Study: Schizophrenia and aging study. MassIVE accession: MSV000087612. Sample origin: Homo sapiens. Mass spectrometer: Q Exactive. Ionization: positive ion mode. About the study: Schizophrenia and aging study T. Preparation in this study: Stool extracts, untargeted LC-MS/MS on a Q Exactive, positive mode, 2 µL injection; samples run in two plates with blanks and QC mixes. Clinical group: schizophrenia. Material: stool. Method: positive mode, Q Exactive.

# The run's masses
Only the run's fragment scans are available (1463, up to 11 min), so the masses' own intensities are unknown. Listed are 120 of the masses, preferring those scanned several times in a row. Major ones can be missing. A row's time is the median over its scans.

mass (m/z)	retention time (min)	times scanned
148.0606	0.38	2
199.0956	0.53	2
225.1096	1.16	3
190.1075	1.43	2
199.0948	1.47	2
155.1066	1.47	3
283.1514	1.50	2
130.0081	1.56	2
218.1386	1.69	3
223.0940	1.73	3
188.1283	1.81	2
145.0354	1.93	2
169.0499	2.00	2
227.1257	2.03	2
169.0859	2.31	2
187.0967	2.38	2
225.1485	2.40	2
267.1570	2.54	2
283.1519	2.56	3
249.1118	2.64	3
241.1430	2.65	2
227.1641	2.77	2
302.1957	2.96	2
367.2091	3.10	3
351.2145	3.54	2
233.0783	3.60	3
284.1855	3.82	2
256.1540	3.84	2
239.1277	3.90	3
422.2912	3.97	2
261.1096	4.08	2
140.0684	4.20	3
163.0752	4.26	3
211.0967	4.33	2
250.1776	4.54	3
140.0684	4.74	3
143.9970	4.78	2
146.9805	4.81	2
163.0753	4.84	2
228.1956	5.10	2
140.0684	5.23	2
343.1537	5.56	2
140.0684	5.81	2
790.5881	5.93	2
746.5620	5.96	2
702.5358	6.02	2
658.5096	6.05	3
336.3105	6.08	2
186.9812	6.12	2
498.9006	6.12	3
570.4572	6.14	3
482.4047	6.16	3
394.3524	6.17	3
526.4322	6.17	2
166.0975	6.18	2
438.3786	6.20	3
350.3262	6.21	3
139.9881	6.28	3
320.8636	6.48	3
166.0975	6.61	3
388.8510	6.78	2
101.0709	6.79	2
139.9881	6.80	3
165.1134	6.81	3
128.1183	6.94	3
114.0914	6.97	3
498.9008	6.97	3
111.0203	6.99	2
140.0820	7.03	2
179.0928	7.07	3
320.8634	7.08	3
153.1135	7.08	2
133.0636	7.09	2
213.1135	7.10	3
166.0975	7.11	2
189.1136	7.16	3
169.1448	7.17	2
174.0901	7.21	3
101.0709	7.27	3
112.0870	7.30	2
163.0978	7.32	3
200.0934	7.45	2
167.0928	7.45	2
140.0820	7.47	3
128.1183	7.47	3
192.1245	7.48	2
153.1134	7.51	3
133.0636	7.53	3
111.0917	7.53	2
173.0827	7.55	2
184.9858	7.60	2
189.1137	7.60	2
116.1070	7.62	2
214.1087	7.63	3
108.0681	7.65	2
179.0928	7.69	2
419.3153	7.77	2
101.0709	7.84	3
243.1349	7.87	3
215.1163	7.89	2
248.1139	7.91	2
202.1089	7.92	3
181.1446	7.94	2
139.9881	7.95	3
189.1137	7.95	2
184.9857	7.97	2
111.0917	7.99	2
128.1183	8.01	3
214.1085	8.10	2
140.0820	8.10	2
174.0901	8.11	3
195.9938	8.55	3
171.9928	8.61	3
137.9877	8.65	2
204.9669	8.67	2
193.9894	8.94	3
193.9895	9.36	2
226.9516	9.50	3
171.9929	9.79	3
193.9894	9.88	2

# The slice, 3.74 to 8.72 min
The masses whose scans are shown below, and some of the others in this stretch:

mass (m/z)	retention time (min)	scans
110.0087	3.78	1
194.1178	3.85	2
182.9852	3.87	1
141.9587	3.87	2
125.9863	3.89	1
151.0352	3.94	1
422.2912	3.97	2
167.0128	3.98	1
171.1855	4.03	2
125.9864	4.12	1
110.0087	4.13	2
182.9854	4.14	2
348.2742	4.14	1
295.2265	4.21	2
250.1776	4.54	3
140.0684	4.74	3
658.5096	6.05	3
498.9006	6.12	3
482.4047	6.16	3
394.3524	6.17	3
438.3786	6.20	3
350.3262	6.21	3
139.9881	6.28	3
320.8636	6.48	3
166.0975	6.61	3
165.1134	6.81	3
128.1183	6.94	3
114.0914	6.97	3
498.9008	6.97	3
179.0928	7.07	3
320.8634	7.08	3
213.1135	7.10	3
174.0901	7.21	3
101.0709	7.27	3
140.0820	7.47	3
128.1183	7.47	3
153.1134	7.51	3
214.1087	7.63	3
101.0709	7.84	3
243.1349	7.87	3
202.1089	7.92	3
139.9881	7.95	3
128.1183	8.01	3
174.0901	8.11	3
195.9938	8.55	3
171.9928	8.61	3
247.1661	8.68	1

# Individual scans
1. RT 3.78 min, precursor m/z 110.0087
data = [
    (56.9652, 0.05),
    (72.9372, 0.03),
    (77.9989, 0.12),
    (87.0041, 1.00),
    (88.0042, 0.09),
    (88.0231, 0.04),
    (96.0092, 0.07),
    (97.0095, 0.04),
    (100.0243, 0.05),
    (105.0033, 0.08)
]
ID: Probably not a sample metabolite as such: magnesium adduct ion, MgC3H4NO2+.

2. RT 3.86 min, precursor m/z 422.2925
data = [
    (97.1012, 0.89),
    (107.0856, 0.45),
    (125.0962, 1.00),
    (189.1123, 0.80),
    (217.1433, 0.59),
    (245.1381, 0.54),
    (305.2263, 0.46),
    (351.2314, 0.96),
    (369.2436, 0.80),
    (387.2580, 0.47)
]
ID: Low-mass fragments fit 125.0962 C8H13O+, 107.0856 C8H11+, 97.1012 C7H13+. Formula: undetermined. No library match.

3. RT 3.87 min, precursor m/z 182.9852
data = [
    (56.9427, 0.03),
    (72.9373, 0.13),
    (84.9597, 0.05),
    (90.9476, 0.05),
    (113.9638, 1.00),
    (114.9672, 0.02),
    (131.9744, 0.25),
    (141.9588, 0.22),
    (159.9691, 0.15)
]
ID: Likely inorganic or metal-containing ion.

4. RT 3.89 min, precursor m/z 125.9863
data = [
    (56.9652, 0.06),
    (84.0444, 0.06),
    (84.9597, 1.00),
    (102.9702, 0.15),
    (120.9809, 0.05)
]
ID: Probably not a sample metabolite as such: calcium adduct ion, CaC3H4NO2+.

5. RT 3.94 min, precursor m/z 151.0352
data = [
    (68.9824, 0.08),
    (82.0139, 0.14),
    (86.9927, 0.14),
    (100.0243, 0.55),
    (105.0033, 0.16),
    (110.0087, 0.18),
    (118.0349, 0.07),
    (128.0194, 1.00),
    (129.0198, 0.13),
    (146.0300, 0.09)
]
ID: Probably not a sample metabolite as such: magnesium adduct ion, MgC5H7N2O2+.

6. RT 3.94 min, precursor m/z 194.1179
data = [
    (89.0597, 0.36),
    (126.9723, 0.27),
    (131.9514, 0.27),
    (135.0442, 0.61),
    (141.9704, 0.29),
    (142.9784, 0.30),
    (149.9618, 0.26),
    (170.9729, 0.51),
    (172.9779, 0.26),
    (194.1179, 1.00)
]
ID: Tentative composition C11H16NO2+. This scan alone may not settle the call. Much of the strong signal is not assigned to this ion.

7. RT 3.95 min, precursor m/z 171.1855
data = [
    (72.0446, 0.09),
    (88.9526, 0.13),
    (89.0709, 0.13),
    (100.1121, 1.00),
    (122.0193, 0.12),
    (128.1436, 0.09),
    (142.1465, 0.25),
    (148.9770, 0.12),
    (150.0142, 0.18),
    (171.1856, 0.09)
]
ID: Likely formula C10H22N2 ([M+H]+, ion C10H23N2+).
Peak formulas, by exact mass: 100.1121: C6H14N+ | 128.1436: C8H18N+ | 171.1856: precursor

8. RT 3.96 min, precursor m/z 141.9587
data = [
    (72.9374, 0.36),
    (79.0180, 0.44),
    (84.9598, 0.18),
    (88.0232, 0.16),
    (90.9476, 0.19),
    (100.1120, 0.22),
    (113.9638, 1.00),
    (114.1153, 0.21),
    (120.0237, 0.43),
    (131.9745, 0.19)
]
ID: Probably not a sample metabolite as such: iron adduct ion, FeC3H4NO2+.

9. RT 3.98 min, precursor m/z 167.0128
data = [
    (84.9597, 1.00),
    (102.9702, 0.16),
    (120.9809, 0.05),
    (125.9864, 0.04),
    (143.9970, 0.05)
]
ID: Likely inorganic or metal-containing ion.

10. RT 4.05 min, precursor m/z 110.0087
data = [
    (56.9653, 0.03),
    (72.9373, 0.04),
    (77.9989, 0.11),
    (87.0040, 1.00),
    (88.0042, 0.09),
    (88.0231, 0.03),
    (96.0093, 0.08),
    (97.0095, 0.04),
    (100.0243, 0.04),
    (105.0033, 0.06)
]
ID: Probably not a sample metabolite as such: magnesium adduct ion, MgC3H4NO2+.

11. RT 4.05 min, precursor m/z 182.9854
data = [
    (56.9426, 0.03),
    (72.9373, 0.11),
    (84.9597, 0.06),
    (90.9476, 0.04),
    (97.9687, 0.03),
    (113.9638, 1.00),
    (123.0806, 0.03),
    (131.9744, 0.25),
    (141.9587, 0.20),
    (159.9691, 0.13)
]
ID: Likely inorganic or metal-containing ion.

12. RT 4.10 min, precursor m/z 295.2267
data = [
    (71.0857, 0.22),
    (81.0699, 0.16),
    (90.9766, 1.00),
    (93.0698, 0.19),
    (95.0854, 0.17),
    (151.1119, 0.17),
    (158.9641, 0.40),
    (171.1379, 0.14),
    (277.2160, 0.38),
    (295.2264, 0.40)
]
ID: Likely formula C18H30O3 ([M+H]+, ion C18H31O3+).
Peak formulas, by exact mass: 71.0857: C5H11+ | 81.0699: C6H9+ | 93.0698: C7H9+ | 95.0854: C7H11+ | 151.1119: C10H15O+ | 171.1379: C10H19O2+ | 277.2160: C18H29O2+ | 295.2264: precursor

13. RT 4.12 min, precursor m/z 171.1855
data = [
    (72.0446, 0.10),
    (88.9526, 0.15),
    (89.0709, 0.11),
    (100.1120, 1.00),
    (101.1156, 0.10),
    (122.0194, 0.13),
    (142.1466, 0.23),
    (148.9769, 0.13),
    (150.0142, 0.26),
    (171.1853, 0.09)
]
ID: Likely formula C10H22N2 ([M+H]+, ion C10H23N2+).
Peak formulas, by exact mass: 100.1120: C6H14N+ | 171.1853: precursor

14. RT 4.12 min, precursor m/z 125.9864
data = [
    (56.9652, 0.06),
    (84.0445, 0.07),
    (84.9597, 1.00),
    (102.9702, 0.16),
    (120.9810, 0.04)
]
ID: Probably not a sample metabolite as such: calcium adduct ion, CaC3H4NO2+.

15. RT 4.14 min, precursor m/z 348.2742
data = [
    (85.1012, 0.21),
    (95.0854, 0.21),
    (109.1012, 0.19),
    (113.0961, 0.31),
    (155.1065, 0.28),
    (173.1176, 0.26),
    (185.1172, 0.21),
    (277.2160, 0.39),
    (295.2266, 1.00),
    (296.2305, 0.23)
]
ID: A weak lead: FA 18:1;O3, C18H34O5, [M+NH4]+.
Peak formulas, by exact mass: 85.1012: C6H13+ | 95.0854: C7H11+ | 109.1012: C8H13+ | 113.0961: C7H13O+ | 155.1065: C9H15O2+ | 173.1176: C9H17O3+ | 185.1172: C10H17O3+ | 277.2160: C18H29O2+ | 295.2266: C18H31O3+

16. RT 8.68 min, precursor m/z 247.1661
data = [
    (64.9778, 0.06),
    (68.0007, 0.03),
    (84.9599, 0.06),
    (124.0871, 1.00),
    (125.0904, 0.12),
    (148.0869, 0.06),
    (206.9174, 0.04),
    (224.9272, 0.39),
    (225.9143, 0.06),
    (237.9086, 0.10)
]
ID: Possibly a dimer of the ion at 124.0871. Low-mass fragments fit 148.0869 C8H10N3+, 124.0871 C6H10N3+. Formula: undetermined. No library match.

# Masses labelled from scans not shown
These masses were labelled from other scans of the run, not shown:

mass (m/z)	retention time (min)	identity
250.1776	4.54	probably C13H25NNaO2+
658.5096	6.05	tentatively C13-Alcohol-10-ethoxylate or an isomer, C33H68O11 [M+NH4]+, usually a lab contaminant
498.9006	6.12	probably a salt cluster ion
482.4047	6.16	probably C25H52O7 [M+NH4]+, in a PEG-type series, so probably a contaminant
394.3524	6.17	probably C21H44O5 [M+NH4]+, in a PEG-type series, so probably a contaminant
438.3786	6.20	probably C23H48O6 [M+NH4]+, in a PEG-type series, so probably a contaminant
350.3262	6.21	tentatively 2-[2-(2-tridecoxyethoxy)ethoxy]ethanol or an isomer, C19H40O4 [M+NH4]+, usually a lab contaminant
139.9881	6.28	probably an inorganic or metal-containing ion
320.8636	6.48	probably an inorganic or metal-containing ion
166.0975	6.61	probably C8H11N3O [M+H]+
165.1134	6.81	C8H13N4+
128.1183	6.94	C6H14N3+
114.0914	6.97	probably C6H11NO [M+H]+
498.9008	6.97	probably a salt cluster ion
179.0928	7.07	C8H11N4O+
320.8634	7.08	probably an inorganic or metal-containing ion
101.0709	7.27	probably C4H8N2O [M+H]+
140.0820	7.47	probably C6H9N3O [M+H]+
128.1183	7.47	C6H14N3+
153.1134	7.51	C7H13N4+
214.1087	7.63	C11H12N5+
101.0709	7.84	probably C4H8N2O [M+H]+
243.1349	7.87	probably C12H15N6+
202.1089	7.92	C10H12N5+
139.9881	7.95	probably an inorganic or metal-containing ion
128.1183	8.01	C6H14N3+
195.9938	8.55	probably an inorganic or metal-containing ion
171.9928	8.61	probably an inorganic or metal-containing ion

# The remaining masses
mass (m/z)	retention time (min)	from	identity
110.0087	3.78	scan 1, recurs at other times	probably a magnesium adduct ion (perhaps background, or a peak's tail)
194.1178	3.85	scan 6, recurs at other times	tentatively C11H16NO2+ (the spectrum may be mixed) (perhaps background, or a peak's tail)
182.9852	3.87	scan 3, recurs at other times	probably an inorganic or metal-containing ion (perhaps background, or a peak's tail)
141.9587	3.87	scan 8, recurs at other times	probably an iron adduct ion (perhaps background, or a peak's tail)
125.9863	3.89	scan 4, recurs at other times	probably a calcium adduct ion (perhaps background, or a peak's tail)
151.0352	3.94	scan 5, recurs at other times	probably a magnesium adduct ion (perhaps background, or a peak's tail)
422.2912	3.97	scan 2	unlabelled
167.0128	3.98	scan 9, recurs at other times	probably an inorganic or metal-containing ion (perhaps background, or a peak's tail)
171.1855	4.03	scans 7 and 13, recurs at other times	probably C10H22N2 [M+H]+ (perhaps background, or a peak's tail)
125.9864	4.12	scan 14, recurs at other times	probably a calcium adduct ion (perhaps background, or a peak's tail)
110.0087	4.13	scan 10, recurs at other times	probably a magnesium adduct ion (perhaps background, or a peak's tail)
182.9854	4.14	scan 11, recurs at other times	probably an inorganic or metal-containing ion (perhaps background, or a peak's tail)
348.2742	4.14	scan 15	tentatively FA 18:1;O3, C18H34O5 [M+NH4]+
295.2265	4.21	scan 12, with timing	probably [M+H-2H2O]+ of the molecule that gives 348.2742 (tentatively FA 18:1;O3)
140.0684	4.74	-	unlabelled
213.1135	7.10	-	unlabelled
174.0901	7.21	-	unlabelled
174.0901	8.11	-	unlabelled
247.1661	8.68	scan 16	unlabelled

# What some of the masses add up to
- At 4.14 min, 2 masses probably come from one molecule, tentatively FA 18:1;O3 (C18H34O5): 348.2742 [M+NH4]+ and 295.2265 [M+H-2H2O]+.